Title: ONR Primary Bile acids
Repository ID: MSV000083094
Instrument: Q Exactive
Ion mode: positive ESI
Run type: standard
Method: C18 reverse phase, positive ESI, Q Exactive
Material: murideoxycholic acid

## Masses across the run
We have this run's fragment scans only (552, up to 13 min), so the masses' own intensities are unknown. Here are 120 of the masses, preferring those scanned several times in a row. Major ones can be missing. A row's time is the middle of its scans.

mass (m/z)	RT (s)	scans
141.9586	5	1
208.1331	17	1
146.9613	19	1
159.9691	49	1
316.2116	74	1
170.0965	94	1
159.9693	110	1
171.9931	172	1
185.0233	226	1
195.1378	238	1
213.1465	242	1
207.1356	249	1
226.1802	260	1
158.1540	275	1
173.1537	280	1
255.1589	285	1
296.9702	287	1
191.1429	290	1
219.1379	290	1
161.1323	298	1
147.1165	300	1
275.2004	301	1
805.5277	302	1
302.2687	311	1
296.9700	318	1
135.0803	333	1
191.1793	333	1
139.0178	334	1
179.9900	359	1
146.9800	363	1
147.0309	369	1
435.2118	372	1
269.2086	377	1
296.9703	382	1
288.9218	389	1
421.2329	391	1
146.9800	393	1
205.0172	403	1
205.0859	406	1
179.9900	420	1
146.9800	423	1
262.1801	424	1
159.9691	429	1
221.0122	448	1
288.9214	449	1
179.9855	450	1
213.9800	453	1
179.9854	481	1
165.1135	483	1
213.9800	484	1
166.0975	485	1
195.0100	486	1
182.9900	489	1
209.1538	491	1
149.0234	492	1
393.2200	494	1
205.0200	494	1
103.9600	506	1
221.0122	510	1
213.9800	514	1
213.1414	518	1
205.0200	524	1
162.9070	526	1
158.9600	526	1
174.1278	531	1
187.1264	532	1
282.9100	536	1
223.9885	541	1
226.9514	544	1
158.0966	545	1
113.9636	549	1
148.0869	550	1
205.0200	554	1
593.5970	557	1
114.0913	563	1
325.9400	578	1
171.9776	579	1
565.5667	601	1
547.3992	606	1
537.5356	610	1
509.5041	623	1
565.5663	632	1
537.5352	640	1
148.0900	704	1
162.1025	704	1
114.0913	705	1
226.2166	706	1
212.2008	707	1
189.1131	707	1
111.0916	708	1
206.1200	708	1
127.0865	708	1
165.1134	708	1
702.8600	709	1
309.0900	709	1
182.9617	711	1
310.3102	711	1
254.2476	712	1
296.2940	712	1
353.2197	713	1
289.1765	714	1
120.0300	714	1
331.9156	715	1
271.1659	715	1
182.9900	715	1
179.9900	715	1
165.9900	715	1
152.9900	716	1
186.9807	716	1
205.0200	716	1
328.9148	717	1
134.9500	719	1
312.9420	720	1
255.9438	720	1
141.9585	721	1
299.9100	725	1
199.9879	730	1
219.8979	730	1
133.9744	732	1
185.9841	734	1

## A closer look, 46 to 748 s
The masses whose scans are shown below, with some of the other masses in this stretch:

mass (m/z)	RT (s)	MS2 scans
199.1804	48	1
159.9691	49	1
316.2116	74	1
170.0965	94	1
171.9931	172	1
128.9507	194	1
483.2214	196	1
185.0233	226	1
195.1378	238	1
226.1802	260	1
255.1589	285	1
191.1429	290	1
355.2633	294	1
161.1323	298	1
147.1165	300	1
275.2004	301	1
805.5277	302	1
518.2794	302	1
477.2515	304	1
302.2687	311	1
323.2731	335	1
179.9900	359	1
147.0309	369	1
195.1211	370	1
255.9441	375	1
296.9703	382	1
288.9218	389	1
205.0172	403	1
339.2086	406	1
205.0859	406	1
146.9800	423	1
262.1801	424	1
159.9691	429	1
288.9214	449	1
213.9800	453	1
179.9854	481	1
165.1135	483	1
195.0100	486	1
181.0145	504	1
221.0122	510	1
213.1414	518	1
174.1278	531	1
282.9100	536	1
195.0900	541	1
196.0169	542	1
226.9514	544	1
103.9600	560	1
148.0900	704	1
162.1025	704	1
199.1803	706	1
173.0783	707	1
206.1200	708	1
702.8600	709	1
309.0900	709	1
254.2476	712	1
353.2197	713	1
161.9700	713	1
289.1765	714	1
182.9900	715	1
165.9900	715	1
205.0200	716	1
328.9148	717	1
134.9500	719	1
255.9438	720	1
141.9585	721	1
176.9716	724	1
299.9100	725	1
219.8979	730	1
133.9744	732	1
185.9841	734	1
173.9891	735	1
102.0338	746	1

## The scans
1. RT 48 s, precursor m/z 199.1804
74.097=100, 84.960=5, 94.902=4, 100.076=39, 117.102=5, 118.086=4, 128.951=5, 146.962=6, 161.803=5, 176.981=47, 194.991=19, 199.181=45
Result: Ion formula probably C11H23N2O+. The call may need more than this one scan.
Ranked candidates for C11H22N2O [M+H]+:
3-cyclohexyl-1,1-diethylurea, CCN(CC)C(=O)NC1CCCCC1, p=0.15
not listed, p=0.85

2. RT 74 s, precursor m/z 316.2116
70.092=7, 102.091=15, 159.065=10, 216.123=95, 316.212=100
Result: Fragment formulas: 216.123 C10H18NO4+, 159.065 C7H11O4+, 102.091 C5H12NO+. C16H30NO5+; most likely C16H29NO5 as [M+H]+. No structure assigned.

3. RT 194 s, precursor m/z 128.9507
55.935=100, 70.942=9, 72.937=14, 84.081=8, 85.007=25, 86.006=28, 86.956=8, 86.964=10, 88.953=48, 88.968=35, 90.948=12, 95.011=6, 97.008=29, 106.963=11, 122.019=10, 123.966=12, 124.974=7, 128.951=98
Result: Likely inorganic or metal-containing ion.

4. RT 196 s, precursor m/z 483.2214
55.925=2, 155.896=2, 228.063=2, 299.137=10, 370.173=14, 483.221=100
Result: Assigned product ions: 370.173 C18H25N3NaO4+, 299.137 C15H20N2NaO3+. Ion formula probably C23H32N4NaO6+.

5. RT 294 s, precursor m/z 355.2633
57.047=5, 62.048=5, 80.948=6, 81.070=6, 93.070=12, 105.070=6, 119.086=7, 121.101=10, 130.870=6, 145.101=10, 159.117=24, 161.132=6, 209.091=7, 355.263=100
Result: Assigned ions: 159.117 C12H15+, 145.101 C11H13+, 93.070 C7H9+. Ion formula probably C24H35O2+.

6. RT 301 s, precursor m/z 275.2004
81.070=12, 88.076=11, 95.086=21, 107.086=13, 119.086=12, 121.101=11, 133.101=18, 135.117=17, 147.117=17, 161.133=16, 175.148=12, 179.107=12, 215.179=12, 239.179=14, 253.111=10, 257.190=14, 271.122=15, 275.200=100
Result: Neutral losses: H2O to 257.190, 2 H2O to 239.179, C2H4O2 to 215.179.

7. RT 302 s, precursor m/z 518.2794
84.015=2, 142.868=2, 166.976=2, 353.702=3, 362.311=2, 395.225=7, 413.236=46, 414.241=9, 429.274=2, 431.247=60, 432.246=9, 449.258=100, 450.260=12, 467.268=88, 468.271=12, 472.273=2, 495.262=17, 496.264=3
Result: Tentative formulas, best first: C25H44NO8S+, score 0.17.

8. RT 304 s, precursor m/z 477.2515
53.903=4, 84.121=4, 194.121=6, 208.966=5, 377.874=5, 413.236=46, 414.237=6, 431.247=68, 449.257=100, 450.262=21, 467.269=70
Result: Neutral losses: CO to 449.257, CH2O2 to 431.247, CH2O2 + H2O to 413.236.

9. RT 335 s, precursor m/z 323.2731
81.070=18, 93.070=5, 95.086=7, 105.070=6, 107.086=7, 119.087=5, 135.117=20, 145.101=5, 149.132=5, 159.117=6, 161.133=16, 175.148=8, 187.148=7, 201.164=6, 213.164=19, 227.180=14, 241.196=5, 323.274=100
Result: Fragment formulas: 213.164 C16H21+, 161.133 C12H17+, 135.117 C10H15+, 81.070 C6H9+. Ion formula probably C24H35+.

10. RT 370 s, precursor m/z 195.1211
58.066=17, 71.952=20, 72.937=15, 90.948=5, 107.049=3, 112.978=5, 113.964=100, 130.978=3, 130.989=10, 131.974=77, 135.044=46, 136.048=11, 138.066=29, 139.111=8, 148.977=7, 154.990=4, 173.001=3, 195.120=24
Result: Ion formula probably C11H16NO2+. The selected precursor is its M+1 isotope peak.

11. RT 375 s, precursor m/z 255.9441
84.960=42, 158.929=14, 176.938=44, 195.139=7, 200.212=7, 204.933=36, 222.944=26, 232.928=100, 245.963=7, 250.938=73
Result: Likely inorganic or metal-containing ion.

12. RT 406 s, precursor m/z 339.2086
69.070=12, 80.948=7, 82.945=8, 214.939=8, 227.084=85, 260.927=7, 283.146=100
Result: Neutral losses: C4H8 to 283.146. Tentative formulas, best first: C20H32ClO2+, score 0.23.

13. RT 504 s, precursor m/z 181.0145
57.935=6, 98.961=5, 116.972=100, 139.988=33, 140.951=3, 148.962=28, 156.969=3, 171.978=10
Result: Likely inorganic or metal-containing ion.

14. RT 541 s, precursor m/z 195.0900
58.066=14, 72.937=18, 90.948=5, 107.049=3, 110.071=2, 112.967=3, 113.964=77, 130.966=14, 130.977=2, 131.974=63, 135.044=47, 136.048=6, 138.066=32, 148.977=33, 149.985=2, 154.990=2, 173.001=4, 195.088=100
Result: Unassigned.

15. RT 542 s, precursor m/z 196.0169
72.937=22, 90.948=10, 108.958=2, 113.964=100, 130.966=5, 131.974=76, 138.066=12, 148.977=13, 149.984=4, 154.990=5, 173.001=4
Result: Likely inorganic or metal-containing ion.

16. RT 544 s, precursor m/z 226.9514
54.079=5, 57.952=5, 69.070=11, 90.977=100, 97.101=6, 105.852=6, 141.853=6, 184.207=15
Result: Likely salt cluster ion.

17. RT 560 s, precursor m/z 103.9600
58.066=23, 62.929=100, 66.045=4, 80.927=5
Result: Likely inorganic or metal-containing ion.

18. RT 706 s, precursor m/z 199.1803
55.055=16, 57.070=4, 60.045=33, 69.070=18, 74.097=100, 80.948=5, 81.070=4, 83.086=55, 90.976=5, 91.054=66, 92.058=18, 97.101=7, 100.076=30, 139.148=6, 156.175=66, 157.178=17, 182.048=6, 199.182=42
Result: Neutral losses: HNCO to 156.175. Assigned ions: 156.175 C10H22N+, 100.076 C5H10NO+, 91.054 C7H7+, 83.086 C6H11+, 74.097 C4H12N+, 60.045 C2H6NO+. C11H23N2O+; most likely C11H22N2O as [M+H]+. No structure assigned.

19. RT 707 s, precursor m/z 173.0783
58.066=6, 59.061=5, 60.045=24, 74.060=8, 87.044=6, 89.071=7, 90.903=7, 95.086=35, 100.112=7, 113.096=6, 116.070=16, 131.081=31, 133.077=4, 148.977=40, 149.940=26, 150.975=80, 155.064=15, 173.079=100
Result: Likely inorganic or metal-containing ion. This scan alone may not settle the call.

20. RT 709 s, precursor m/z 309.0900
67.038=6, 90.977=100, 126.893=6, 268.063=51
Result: Ion formula probably C17H14ClN4+. Some main peaks are unassigned, so the spectrum may be mixed.

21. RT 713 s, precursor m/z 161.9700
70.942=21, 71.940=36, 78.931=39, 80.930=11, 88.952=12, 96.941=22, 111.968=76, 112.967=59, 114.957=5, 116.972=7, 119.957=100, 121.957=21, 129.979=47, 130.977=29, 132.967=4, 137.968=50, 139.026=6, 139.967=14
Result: Likely inorganic or metal-containing ion.

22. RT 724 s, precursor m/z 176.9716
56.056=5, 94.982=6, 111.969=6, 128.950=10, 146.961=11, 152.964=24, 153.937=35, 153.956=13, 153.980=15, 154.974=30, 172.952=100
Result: Likely inorganic or metal-containing ion.

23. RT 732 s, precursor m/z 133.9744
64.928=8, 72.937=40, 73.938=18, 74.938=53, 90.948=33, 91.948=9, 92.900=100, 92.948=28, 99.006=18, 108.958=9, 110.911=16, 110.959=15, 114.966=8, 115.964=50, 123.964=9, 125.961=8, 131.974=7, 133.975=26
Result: Likely inorganic or metal-containing ion.

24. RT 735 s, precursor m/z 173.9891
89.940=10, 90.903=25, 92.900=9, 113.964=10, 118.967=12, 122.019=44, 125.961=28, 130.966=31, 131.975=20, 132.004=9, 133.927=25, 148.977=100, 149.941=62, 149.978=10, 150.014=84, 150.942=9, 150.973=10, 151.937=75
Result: Likely inorganic or metal-containing ion.

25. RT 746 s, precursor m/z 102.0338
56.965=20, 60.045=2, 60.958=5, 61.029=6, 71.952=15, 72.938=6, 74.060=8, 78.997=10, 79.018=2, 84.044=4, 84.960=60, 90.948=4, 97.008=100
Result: Unknown.

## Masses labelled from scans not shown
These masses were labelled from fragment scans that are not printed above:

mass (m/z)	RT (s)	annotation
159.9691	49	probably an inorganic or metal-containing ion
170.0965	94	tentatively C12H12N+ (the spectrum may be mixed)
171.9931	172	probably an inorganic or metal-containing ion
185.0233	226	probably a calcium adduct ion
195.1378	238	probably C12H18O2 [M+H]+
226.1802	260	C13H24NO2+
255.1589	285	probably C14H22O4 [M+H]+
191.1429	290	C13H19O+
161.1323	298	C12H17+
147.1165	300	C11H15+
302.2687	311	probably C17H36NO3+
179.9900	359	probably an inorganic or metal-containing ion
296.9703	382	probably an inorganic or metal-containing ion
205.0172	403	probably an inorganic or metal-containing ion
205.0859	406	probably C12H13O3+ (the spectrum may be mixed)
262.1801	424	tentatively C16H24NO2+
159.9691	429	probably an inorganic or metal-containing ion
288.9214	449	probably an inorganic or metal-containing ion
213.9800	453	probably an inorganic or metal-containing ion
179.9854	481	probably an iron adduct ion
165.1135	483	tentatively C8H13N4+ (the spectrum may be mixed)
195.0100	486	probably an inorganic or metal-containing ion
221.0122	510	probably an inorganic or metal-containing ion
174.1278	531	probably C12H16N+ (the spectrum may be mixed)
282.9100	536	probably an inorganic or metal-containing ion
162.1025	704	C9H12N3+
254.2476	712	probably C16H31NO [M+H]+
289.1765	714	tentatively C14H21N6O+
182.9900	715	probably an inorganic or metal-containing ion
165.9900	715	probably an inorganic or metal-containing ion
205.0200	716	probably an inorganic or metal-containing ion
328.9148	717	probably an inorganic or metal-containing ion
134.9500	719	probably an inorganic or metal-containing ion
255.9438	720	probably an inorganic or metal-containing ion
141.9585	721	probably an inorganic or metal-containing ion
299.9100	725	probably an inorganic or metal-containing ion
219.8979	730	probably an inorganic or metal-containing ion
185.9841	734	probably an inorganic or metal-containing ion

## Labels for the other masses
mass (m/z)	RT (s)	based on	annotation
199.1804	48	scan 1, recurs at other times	tentatively C11H23N2O+ (perhaps background, or a peak's tail)
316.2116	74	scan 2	probably C16H29NO5 [M+H]+
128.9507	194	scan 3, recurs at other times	probably an inorganic or metal-containing ion (perhaps background, or a peak's tail)
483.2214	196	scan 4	tentatively C23H32N4NaO6+
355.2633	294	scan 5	tentatively C24H35O2+
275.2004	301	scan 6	no label
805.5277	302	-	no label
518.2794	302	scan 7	no label
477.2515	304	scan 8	no label
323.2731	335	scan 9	tentatively C24H35+
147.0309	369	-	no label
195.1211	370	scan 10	perhaps an isotope peak of C11H16NO2+
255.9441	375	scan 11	probably an inorganic or metal-containing ion
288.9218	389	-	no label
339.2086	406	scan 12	no label
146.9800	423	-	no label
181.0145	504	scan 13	probably an inorganic or metal-containing ion
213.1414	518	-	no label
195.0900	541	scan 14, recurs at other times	no label (perhaps background, or a peak's tail)
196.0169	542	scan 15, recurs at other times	probably an inorganic or metal-containing ion (perhaps background, or a peak's tail)
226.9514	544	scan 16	probably a salt cluster ion
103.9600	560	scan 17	probably an inorganic or metal-containing ion
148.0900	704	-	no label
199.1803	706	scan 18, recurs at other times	probably C11H22N2O [M+H]+ (perhaps background, or a peak's tail)
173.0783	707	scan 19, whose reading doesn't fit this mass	no label
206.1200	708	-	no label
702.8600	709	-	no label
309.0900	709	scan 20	tentatively C17H14ClN4+ (the spectrum may be mixed)
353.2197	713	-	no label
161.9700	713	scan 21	probably an inorganic or metal-containing ion
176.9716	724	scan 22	probably an inorganic or metal-containing ion
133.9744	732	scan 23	probably an inorganic or metal-containing ion
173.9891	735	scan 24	probably an inorganic or metal-containing ion
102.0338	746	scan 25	no label